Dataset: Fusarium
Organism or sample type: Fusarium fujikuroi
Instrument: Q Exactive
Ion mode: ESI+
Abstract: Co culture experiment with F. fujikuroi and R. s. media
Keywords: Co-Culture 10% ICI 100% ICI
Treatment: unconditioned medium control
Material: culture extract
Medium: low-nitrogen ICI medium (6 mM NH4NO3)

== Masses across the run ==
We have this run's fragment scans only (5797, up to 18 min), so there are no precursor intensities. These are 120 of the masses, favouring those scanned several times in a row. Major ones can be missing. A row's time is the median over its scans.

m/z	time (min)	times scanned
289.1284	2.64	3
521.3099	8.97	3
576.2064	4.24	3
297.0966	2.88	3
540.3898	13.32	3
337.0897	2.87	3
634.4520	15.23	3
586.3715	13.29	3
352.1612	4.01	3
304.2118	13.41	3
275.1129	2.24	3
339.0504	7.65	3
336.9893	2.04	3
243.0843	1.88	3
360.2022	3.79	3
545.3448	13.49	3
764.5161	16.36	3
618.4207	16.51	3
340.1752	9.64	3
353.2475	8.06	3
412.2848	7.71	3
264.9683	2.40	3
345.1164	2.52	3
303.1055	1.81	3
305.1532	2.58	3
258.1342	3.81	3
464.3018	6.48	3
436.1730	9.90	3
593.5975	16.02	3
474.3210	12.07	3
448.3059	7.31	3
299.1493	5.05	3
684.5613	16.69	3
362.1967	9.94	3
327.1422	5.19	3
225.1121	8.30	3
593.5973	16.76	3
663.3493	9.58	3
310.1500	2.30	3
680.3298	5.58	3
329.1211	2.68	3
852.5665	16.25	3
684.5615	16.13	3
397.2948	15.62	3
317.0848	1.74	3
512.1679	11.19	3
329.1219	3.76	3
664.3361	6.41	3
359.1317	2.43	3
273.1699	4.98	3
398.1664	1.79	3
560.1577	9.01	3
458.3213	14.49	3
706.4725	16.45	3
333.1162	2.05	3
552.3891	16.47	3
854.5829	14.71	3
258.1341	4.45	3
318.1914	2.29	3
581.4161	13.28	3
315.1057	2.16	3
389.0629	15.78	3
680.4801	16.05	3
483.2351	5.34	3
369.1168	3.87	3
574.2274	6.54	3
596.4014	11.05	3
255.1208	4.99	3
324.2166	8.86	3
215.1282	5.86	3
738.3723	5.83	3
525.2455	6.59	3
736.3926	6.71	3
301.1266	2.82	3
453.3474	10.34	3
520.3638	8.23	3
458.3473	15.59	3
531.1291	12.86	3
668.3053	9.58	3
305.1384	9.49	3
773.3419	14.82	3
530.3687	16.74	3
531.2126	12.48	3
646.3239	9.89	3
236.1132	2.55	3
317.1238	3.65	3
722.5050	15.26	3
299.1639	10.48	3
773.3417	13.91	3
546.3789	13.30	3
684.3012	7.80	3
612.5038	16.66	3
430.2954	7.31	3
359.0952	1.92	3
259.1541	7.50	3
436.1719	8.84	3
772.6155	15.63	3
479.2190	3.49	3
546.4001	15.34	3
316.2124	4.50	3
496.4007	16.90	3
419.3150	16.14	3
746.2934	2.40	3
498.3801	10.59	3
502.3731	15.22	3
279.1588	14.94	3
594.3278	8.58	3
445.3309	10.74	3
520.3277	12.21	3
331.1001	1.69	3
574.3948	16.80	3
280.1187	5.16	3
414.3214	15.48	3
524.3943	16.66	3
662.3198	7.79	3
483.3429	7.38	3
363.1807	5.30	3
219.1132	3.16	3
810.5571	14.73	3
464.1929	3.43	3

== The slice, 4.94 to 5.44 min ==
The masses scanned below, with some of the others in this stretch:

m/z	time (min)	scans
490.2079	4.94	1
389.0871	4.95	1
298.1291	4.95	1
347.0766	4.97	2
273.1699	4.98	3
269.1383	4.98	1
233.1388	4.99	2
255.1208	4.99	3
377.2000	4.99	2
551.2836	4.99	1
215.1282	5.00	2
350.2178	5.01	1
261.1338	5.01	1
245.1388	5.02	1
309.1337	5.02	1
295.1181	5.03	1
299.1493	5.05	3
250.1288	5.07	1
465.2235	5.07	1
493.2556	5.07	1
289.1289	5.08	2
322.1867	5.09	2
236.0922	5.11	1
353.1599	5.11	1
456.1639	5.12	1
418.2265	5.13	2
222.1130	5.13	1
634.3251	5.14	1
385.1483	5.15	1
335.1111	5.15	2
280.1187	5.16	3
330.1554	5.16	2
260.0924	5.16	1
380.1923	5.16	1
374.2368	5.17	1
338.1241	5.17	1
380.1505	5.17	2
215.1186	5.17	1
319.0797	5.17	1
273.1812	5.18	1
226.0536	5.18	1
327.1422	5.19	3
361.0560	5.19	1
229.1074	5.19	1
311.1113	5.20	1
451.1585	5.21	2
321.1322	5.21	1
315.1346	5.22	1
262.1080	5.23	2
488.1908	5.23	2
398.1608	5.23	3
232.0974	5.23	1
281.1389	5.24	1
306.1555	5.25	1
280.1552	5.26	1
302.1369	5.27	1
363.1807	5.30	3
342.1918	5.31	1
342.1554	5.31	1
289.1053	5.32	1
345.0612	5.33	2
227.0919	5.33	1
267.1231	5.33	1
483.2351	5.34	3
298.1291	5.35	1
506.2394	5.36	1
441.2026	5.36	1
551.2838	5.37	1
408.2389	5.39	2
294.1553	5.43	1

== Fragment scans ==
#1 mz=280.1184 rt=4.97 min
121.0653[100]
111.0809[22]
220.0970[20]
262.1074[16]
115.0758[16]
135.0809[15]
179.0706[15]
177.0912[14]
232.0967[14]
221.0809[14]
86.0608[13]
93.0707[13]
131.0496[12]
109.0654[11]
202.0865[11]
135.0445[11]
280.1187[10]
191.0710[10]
C14H18NO5+ fits the precursor's mass; [M+H]+ of C14H17NO5. Structure not assigned.
Peak formulas, by exact mass:
  86.0608 = C4H8NO+
  93.0707 = C7H9+
  109.0654 = C7H9O+
  111.0809 = C7H11O+
  115.0758 = C6H11O2+
  121.0653 = C8H9O+
  131.0496 = C9H7O+
  135.0445 = C8H7O2+
  135.0809 = C9H11O+
  177.0912 = C11H13O2+
  179.0706 = C10H11O3+
  191.0710 = C11H11O3+ (C3H7NO2 lost)
  202.0865 = C12H12NO2+ (C2H6O3 lost)
  220.0970 = C12H14NO3+ (C2H4O2 lost)
  221.0809 = C12H13O4+ (C2H5NO lost)
  232.0967 = C13H14NO3+ (CH4O2 lost)
  262.1074 = C14H16NO4+ (H2O lost)
  280.1187 = C14H18NO5+ precursor

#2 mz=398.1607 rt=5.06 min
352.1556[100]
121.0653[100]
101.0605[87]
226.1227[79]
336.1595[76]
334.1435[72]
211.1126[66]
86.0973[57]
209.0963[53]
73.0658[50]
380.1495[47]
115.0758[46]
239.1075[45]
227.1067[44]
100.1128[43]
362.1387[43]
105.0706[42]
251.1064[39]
Tentative composition C22H24NO6+.
Peak formulas, by exact mass:
  73.0658 = C4H9O+
  86.0973 = C5H12N+
  100.1128 = C6H14N+
  101.0605 = C5H9O2+
  105.0706 = C8H9+
  115.0758 = C6H11O2+
  121.0653 = C8H9O+
  209.0963 = C15H13O+
  211.1126 = C15H15O+
  226.1227 = C15H16NO+
  227.1067 = C15H15O2+
  239.1075 = C16H15O2+
  251.1064 = C17H15O2+
  334.1435 = C21H20NO3+ (CH2O2 + H2O lost)
  336.1595 = C21H22NO3+ (CH2O3 lost)
  352.1556 = C21H22NO4+ (CH2O2 lost)
  362.1387 = C22H20NO4+ (2 H2O lost)
  380.1495 = C22H22NO5+ (H2O lost)

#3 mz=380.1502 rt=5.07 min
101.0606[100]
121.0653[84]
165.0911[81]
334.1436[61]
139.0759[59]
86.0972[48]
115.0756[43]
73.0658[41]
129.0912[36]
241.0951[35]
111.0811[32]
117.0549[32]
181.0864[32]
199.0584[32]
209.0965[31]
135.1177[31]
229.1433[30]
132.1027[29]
Tentative composition C22H22NO5+. A better scan would help confirm this.
Peak formulas, by exact mass:
  73.0658 = C4H9O+
  86.0972 = C5H12N+
  101.0606 = C5H9O2+
  111.0811 = C7H11O+
  115.0756 = C6H11O2+
  117.0549 = C5H9O3+
  121.0653 = C8H9O+
  129.0912 = C7H13O2+
  132.1027 = C6H14NO2+
  135.1177 = C10H15+
  139.0759 = C8H11O2+
  165.0911 = C10H13O2+
  181.0864 = C10H13O3+
  209.0965 = C15H13O+
  241.0951 = C11H15NO5+•
  334.1436 = C21H20NO3+ (CH2O2 lost)

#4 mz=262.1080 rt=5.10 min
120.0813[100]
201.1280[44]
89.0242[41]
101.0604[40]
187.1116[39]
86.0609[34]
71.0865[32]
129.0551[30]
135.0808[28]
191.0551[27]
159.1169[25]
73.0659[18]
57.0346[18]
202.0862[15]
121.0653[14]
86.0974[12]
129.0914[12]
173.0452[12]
Comes out with scan 1, and the two masses fit one molecule, C14H17NO5, as [M+H]+ there and [M+H-H2O]+ here. That would make the ion C14H16NO4+.
Peak formulas, by exact mass:
  57.0346 = C3H5O+
  71.0865 = C5H11+
  73.0659 = C4H9O+
  86.0609 = C4H8NO+
  89.0242 = C3H5O3+
  101.0604 = C5H9O2+
  120.0813 = C8H10N+
  121.0653 = C8H9O+
  129.0551 = C6H9O3+
  135.0808 = C9H11O+
  159.1169 = C12H15+
  187.1116 = C13H15O+ (CHNO3 lost)
  202.0862 = C12H12NO2+ (C2H4O2 lost)

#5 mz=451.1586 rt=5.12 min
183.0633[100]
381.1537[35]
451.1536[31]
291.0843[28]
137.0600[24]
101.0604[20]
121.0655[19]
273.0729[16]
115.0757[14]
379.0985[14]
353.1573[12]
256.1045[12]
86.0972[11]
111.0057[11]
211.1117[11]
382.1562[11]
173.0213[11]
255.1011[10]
By mass alone: 121.0655 C8H9O+, 101.0604 C5H9O2+, 86.0972 C5H12N+.

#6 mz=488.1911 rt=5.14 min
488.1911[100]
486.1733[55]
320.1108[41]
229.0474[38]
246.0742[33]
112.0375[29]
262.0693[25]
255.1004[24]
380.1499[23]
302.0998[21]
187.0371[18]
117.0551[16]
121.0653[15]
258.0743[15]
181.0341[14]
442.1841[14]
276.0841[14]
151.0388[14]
By mass alone: 117.0551 C5H9O3+.

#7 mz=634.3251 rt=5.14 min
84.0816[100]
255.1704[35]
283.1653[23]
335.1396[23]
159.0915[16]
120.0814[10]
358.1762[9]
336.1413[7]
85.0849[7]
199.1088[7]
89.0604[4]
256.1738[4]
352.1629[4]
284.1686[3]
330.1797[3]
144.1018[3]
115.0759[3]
By mass alone: 159.0915 C10H11N2+, 120.0814 C8H10N+, 84.0816 C5H10N+. Possible markers: 159.0915 (tryptophan immonium), 84.0816 (lysine or pipecolate immonium).

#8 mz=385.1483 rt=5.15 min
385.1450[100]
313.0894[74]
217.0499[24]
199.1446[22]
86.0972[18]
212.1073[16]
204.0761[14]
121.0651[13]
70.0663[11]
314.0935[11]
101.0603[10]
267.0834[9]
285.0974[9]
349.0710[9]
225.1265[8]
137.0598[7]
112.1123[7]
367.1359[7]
By mass alone: 112.1123 C7H14N+, 101.0603 C5H9O2+, 86.0972 C5H12N+, 70.0663 C4H8N+. Possible markers: 86.0972 (leucine or isoleucine immonium), 70.0663 (proline immonium).

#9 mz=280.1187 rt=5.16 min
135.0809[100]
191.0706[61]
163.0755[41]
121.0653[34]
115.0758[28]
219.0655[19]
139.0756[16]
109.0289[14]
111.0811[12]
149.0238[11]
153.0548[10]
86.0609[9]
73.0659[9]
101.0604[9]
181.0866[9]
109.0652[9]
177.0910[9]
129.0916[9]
Level 4: C14H17NO5 | [M+H]+.
Peak formulas, by exact mass:
  73.0659 = C4H9O+
  86.0609 = C4H8NO+
  101.0604 = C5H9O2+
  109.0289 = C6H5O2+
  109.0652 = C7H9O+
  111.0811 = C7H11O+
  115.0758 = C6H11O2+
  121.0653 = C8H9O+
  129.0916 = C7H13O2+
  135.0809 = C9H11O+
  139.0756 = C8H11O2+
  149.0238 = C8H5O3+
  153.0548 = C8H9O3+
  163.0755 = C10H11O2+
  177.0910 = C11H13O2+
  181.0866 = C10H13O3+ (C4H5NO2 lost)
  191.0706 = C11H11O3+ (C3H7NO2 lost)
  219.0655 = C12H11O4+ (C2H7NO lost)

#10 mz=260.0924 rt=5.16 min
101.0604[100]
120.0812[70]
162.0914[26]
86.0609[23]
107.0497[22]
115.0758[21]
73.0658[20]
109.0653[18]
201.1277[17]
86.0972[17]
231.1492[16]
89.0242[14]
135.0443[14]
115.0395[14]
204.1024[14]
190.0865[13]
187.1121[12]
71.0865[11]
Formula candidates: C14H14NO4+, score 0.65. The first would be C14H13NO4 as [M+H]+. Assuming C14H14NO4+: fragment formulas: 204.1024 C12H14NO2+, 190.0865 C11H12NO2+, 162.0914 C10H12NO+, 135.0443 C8H7O2+, 120.0812 C8H10N+, 115.0395 C5H7O3+, 109.0653 C7H9O+, 107.0497 C7H7O+, 101.0604 C5H9O2+, 89.0242 C3H5O3+, 86.0609 C4H8NO+, 73.0658 C4H9O+.

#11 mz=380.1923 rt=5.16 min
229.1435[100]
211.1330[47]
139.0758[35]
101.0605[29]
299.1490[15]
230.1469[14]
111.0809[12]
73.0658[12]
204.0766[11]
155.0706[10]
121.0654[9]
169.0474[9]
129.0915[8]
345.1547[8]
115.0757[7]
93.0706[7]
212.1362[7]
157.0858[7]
Ion C16H30NO9+, likely [M+NH4]+ of C16H26O9; structure open. A better scan would help confirm this.
Peak formulas, by exact mass:
  73.0658 = C4H9O+
  93.0706 = C7H9+
  101.0605 = C5H9O2+
  111.0809 = C7H11O+
  115.0757 = C6H11O2+
  121.0654 = C8H9O+
  129.0915 = C7H13O2+
  139.0758 = C8H11O2+
  155.0706 = C8H11O3+
  157.0858 = C8H13O3+
  211.1330 = C12H19O3+
  229.1435 = C12H21O4+
  299.1490 = C15H23O6+
  345.1547 = C16H25O8+ (H2O + NH3 lost)

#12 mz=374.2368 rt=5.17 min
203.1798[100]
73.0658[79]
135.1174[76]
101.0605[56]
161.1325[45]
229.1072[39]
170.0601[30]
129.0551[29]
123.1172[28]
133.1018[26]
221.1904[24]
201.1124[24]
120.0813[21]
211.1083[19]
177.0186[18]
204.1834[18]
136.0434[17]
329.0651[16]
By mass alone: 161.1325 C12H17+, 135.1174 C10H15+, 133.1018 C10H13+, 123.1172 C9H15+, 120.0813 C8H10N+, 101.0605 C5H9O2+, 73.0658 C4H9O+. Possible markers: 120.0813 (phenylalanine immonium). Formula candidates: C19H36NO4S+, score 0.24.

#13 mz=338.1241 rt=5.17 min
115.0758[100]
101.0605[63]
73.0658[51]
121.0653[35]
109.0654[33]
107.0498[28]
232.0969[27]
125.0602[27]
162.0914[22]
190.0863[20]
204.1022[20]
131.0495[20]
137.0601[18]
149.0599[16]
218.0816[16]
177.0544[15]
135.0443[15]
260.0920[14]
Losses from the precursor: C6H8O6 to 162.0914, C8H13NO5 to 135.0443. Formula candidates: C16H20NO7+, score 0.67. Assuming C16H20NO7+: peaks explained: 260.0920 C14H14NO4+, 232.0969 C13H14NO3+, 218.0816 C12H12NO3+, 204.1022 C12H14NO2+, 190.0863 C11H12NO2+, 177.0544 C10H9O3+, 162.0914 C10H12NO+, 149.0599 C9H9O2+, 137.0601 C8H9O2+, 135.0443 C8H7O2+, 131.0495 C9H7O+, 125.0602 C7H9O2+, 121.0653 C8H9O+, 115.0758 C6H11O2+, 109.0654 C7H9O+, 107.0498 C7H7O+, 101.0605 C5H9O2+, 73.0658 C4H9O+.

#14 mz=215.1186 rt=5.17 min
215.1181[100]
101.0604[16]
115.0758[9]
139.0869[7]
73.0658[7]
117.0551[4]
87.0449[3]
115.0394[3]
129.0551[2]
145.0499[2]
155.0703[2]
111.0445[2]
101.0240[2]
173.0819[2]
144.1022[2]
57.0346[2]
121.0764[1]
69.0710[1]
By mass alone: 121.0764 C7H9N2+, 69.0710 C5H9+, 57.0346 C3H5O+.

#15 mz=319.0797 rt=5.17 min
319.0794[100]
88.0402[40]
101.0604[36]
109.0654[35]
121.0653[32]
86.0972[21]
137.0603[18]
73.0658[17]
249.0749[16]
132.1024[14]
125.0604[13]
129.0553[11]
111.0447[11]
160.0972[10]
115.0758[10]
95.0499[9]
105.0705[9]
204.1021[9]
By mass alone: 129.0553 C6H9O3+, 125.0604 C7H9O2+, 111.0447 C6H7O2+, 109.0654 C7H9O+, 105.0705 C8H9+, 101.0604 C5H9O2+, 95.0499 C6H7O+, 88.0402 C3H6NO2+, 86.0972 C5H12N+, 73.0658 C4H9O+. Possible markers: 86.0972 (leucine or isoleucine immonium). Formula candidates: C10H16N4O6P+, score 0.22.

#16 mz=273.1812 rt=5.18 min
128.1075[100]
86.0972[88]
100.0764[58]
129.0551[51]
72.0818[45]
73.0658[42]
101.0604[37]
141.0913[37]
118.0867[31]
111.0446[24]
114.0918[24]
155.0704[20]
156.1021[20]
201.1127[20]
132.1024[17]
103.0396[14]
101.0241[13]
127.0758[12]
Ion C13H25N2O4+, likely [M+H]+ of C13H24N2O4; structure open. Likely class: Carboxylic acids and derivatives.
Peak formulas, by exact mass:
  72.0818 = C4H10N+
  73.0658 = C4H9O+
  86.0972 = C5H12N+
  100.0764 = C5H10NO+
  101.0241 = C4H5O3+
  101.0604 = C5H9O2+
  103.0396 = C4H7O3+
  111.0446 = C6H7O2+
  114.0918 = C6H12NO+
  118.0867 = C5H12NO2+
  127.0758 = C7H11O2+
  128.1075 = C7H14NO+
  129.0551 = C6H9O3+
  132.1024 = C6H14NO2+
  141.0913 = C8H13O2+
  155.0704 = C8H11O3+
  156.1021 = C8H14NO2+
  201.1127 = C10H17O4+ (C3H8N2 lost)

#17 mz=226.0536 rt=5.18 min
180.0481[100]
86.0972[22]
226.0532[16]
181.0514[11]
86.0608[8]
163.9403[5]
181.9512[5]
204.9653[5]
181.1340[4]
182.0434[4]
Losses from the precursor: CH2O2 to 180.0481. Formula candidates: C10H12NO3S+, score 0.91. The first would be C10H11NO3S as [M+H]+. Assuming C10H12NO3S+: assigned ions: 180.0481 C9H10NOS+, 86.0608 C4H8NO+.

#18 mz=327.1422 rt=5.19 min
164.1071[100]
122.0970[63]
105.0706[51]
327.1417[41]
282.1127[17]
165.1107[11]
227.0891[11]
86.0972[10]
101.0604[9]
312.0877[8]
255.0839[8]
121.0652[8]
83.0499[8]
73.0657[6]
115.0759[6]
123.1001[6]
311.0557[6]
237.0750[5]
Tentative composition C14H24NaO7+. Another ion of the same compound would help confirm this. Some main peaks are unassigned, so the spectrum may be mixed.

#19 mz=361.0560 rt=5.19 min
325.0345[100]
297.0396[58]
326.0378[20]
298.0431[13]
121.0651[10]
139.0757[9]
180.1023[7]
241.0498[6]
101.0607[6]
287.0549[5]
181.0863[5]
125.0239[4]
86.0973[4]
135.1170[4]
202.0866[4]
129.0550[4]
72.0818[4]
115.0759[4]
Tentative composition C17H13O9+.
Peak formulas, by exact mass:
  125.0239 = C6H5O3+
  241.0498 = C14H9O4+
  287.0549 = C15H11O6+ (C2H2O3 lost)
  297.0396 = C16H9O6+ (CH2O2 + H2O lost)
  325.0345 = C17H9O7+ (2 H2O lost)

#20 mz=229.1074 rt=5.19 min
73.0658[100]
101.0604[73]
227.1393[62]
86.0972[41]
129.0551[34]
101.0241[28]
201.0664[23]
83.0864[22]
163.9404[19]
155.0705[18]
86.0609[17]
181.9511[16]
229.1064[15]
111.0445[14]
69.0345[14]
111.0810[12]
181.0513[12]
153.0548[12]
By mass alone: 111.0810 C7H11O+, 101.0604 C5H9O2+, 101.0241 C4H5O3+, 86.0972 C5H12N+, 86.0609 C4H8NO+, 83.0864 C6H11+, 73.0658 C4H9O+, 69.0345 C4H5O+. Possible markers: 86.0972 (leucine or isoleucine immonium).

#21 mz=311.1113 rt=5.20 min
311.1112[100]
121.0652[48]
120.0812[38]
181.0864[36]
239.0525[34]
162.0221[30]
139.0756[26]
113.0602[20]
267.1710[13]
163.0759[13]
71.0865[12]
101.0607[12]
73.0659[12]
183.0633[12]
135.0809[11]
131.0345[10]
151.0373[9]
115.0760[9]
Losses from the precursor: C6H8O6 to 135.0809. By mass alone: 120.0812 C8H10N+, 115.0760 C6H11O2+, 113.0602 C6H9O2+, 101.0607 C5H9O2+, 73.0659 C4H9O+, 71.0865 C5H11+. Possible markers: 120.0812 (phenylalanine immonium).

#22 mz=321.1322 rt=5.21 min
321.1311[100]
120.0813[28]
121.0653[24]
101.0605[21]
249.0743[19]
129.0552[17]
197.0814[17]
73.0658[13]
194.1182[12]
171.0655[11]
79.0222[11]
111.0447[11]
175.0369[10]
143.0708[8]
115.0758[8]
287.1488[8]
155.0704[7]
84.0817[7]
By mass alone: 129.0552 C6H9O3+, 120.0813 C8H10N+, 111.0447 C6H7O2+, 101.0605 C5H9O2+, 84.0817 C5H10N+, 73.0658 C4H9O+. Possible markers: 120.0813 (phenylalanine immonium), 84.0817 (lysine or pipecolate immonium).

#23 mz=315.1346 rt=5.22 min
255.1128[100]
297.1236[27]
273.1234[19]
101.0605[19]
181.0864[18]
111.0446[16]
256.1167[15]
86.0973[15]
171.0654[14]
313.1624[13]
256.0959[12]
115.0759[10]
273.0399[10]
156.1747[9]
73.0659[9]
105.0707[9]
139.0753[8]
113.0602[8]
Formula candidates: C17H19N2O4+, score 0.61. The first would be C17H18N2O4 as [M+H]+. Assuming C17H19N2O4+: assigned ions: 297.1236 C17H17N2O3+, 273.1234 C15H17N2O3+, 255.1128 C15H15N2O2+, 181.0864 C10H13O3+, 171.0654 C8H11O4+, 139.0753 C8H11O2+, 115.0759 C6H11O2+, 113.0602 C6H9O2+, 111.0446 C6H7O2+, 105.0707 C8H9+, 101.0605 C5H9O2+, 86.0973 C5H12N+, 73.0659 C4H9O+.

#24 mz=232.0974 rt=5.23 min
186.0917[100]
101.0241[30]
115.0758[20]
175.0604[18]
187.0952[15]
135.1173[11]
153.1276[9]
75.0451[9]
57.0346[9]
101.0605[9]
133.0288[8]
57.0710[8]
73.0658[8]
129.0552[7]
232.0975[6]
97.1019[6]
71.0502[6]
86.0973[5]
Tentative composition C13H14NO3+.
Peak formulas, by exact mass:
  57.0346 = C3H5O+
  57.0710 = C4H9+
  71.0502 = C4H7O+
  73.0658 = C4H9O+
  75.0451 = C3H7O2+
  101.0241 = C4H5O3+
  101.0605 = C5H9O2+
  129.0552 = C6H9O3+
  133.0288 = C8H5O2+ (C5H9NO lost)
  186.0917 = C12H12NO+ (CH2O2 lost)
  232.0975 = C13H14NO3+ precursor

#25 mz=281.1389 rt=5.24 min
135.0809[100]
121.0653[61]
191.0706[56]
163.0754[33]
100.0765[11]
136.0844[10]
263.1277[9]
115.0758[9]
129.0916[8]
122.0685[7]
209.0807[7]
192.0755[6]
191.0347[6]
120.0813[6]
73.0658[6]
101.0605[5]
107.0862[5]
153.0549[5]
Ion C15H21O5+, likely [M+H]+ of C15H20O5; structure open.
Peak formulas, by exact mass:
  73.0658 = C4H9O+
  101.0605 = C5H9O2+
  107.0862 = C8H11+
  115.0758 = C6H11O2+
  121.0653 = C8H9O+
  129.0916 = C7H13O2+
  135.0809 = C9H11O+
  153.0549 = C8H9O3+
  163.0754 = C10H11O2+
  191.0706 = C11H11O3+ (C4H10O2 lost)
  209.0807 = C11H13O4+ (C4H8O lost)
  263.1277 = C15H19O4+ (H2O lost)

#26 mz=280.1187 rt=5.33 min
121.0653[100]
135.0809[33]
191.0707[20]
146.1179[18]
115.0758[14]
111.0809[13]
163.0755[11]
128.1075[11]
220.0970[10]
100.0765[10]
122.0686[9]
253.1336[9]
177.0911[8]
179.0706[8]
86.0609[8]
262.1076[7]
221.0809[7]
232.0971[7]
Formula candidates: C14H18NO5+, score 0.90. The first would be C14H17NO5 as [M+H]+. Assuming C14H18NO5+: peaks explained: 262.1076 C14H16NO4+, 232.0971 C13H14NO3+, 221.0809 C12H13O4+, 220.0970 C12H14NO3+, 191.0707 C11H11O3+, 179.0706 C10H11O3+, 177.0911 C11H13O2+, 163.0755 C10H11O2+, 135.0809 C9H11O+, 128.1075 C7H14NO+, 121.0653 C8H9O+, 115.0758 C6H11O2+, 111.0809 C7H11O+, 100.0765 C5H10NO+, 86.0609 C4H8NO+.

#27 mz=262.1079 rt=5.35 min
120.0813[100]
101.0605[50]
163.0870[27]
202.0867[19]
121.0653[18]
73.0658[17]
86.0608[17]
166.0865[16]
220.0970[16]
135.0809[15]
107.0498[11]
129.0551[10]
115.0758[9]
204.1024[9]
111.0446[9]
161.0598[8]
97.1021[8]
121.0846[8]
This mass peaks at the same time as that of scan 1, and together they fit one molecule, C14H17NO5, as [M+H]+ there and [M+H-H2O]+ here. The ion is then C14H16NO4+.
Peak formulas, by exact mass:
  73.0658 = C4H9O+
  86.0608 = C4H8NO+
  101.0605 = C5H9O2+
  107.0498 = C7H7O+
  111.0446 = C6H7O2+
  115.0758 = C6H11O2+
  120.0813 = C8H10N+
  121.0653 = C8H9O+
  129.0551 = C6H9O3+
  135.0809 = C9H11O+
  161.0598 = C10H9O2+
  166.0865 = C9H12NO2+ (C5H4O2 lost)
  202.0867 = C12H12NO2+ (C2H4O2 lost)
  204.1024 = C12H14NO2+ (C2H2O2 lost)
  220.0970 = C12H14NO3+ (C2H2O lost)

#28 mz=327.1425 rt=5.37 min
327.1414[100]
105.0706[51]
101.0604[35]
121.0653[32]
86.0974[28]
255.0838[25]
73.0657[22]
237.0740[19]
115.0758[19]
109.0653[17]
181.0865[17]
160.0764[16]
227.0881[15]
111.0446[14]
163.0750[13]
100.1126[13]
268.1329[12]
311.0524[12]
Losses from the precursor: C6H10O4 to 181.0865. By mass alone: 111.0446 C6H7O2+, 105.0706 C8H9+, 101.0604 C5H9O2+, 100.1126 C6H14N+, 86.0974 C5H12N+, 73.0657 C4H9O+. Possible markers: 86.0974 (leucine or isoleucine immonium).

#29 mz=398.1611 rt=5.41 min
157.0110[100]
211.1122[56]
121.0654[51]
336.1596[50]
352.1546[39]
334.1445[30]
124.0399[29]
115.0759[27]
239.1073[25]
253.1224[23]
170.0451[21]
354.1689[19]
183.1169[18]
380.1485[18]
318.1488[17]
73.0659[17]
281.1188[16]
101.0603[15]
Tentative composition C22H24NO6+. A better scan would help confirm this.
Peak formulas, by exact mass:
  73.0659 = C4H9O+
  101.0603 = C5H9O2+
  115.0759 = C6H11O2+
  121.0654 = C8H9O+
  124.0399 = C6H6NO2+
  170.0451 = C7H8NO4+
  183.1169 = C14H15+
  211.1122 = C15H15O+
  239.1073 = C16H15O2+
  253.1224 = C17H17O2+
  281.1188 = C18H17O3+
  318.1488 = C21H20NO2+ (CH4O4 lost)
  334.1445 = C21H20NO3+ (CH2O2 + H2O lost)
  336.1596 = C21H22NO3+ (CH2O3 lost)
  352.1546 = C21H22NO4+ (CH2O2 lost)
  380.1485 = C22H22NO5+ (H2O lost)

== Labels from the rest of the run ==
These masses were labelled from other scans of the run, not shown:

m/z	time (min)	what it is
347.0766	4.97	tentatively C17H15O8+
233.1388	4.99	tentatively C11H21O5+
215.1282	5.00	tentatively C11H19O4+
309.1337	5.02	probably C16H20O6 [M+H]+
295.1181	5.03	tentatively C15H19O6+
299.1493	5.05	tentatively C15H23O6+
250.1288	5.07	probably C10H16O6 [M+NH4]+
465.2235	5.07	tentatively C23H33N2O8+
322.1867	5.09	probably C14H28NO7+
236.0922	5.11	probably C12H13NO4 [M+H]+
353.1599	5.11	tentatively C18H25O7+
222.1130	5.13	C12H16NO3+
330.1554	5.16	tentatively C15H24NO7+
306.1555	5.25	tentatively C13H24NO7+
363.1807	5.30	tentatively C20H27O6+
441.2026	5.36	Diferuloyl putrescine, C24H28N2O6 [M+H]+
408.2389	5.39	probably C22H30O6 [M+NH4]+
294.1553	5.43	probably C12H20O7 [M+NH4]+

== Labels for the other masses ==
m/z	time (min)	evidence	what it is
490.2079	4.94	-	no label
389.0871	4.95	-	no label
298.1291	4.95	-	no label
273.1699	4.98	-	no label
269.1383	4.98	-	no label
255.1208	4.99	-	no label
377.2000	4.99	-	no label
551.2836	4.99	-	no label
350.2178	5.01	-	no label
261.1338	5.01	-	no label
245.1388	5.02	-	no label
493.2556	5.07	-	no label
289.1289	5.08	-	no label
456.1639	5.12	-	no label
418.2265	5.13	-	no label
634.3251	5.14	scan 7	no label
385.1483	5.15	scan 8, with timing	probably [M+Na]+ of the molecule that gives 380.1923 (C16H26O9)
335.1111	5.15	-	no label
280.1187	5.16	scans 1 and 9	probably C14H17NO5 [M+H]+
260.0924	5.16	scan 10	no label
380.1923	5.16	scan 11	probably C16H26O9 [M+NH4]+
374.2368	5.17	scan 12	no label
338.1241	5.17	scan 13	no label
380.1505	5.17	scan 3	tentatively C22H22NO5+
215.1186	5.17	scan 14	no label
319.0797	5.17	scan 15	no label
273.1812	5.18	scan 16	probably C13H24N2O4 [M+H]+
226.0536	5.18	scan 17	no label
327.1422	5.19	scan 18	tentatively C14H24NaO7+ (the spectrum may be mixed)
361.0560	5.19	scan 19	tentatively C17H13O9+
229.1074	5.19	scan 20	no label
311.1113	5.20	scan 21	no label
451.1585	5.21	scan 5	no label
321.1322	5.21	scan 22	no label
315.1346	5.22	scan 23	no label
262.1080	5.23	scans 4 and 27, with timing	probably [M+H-H2O]+ of the molecule that gives 280.1187 (C14H17NO5)
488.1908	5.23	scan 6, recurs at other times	no label (perhaps background, or a peak's tail)
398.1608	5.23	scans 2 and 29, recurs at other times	tentatively C22H24NO6+ (perhaps background, or a peak's tail)
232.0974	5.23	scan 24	tentatively C13H14NO3+
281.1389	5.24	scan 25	probably C15H20O5 [M+H]+
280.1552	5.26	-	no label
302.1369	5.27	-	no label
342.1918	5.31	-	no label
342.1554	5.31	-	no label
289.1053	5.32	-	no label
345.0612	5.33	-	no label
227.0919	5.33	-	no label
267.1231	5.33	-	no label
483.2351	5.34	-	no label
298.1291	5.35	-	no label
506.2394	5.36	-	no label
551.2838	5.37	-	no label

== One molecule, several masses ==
- At 5.16 min, 2 masses probably come from one molecule, C14H17NO5: 280.1187 [M+H]+ and 262.1080 [M+H-H2O]+.
- At 5.16 min, 2 masses probably come from one molecule, C16H26O9: 380.1923 [M+NH4]+ and 385.1483 [M+Na]+.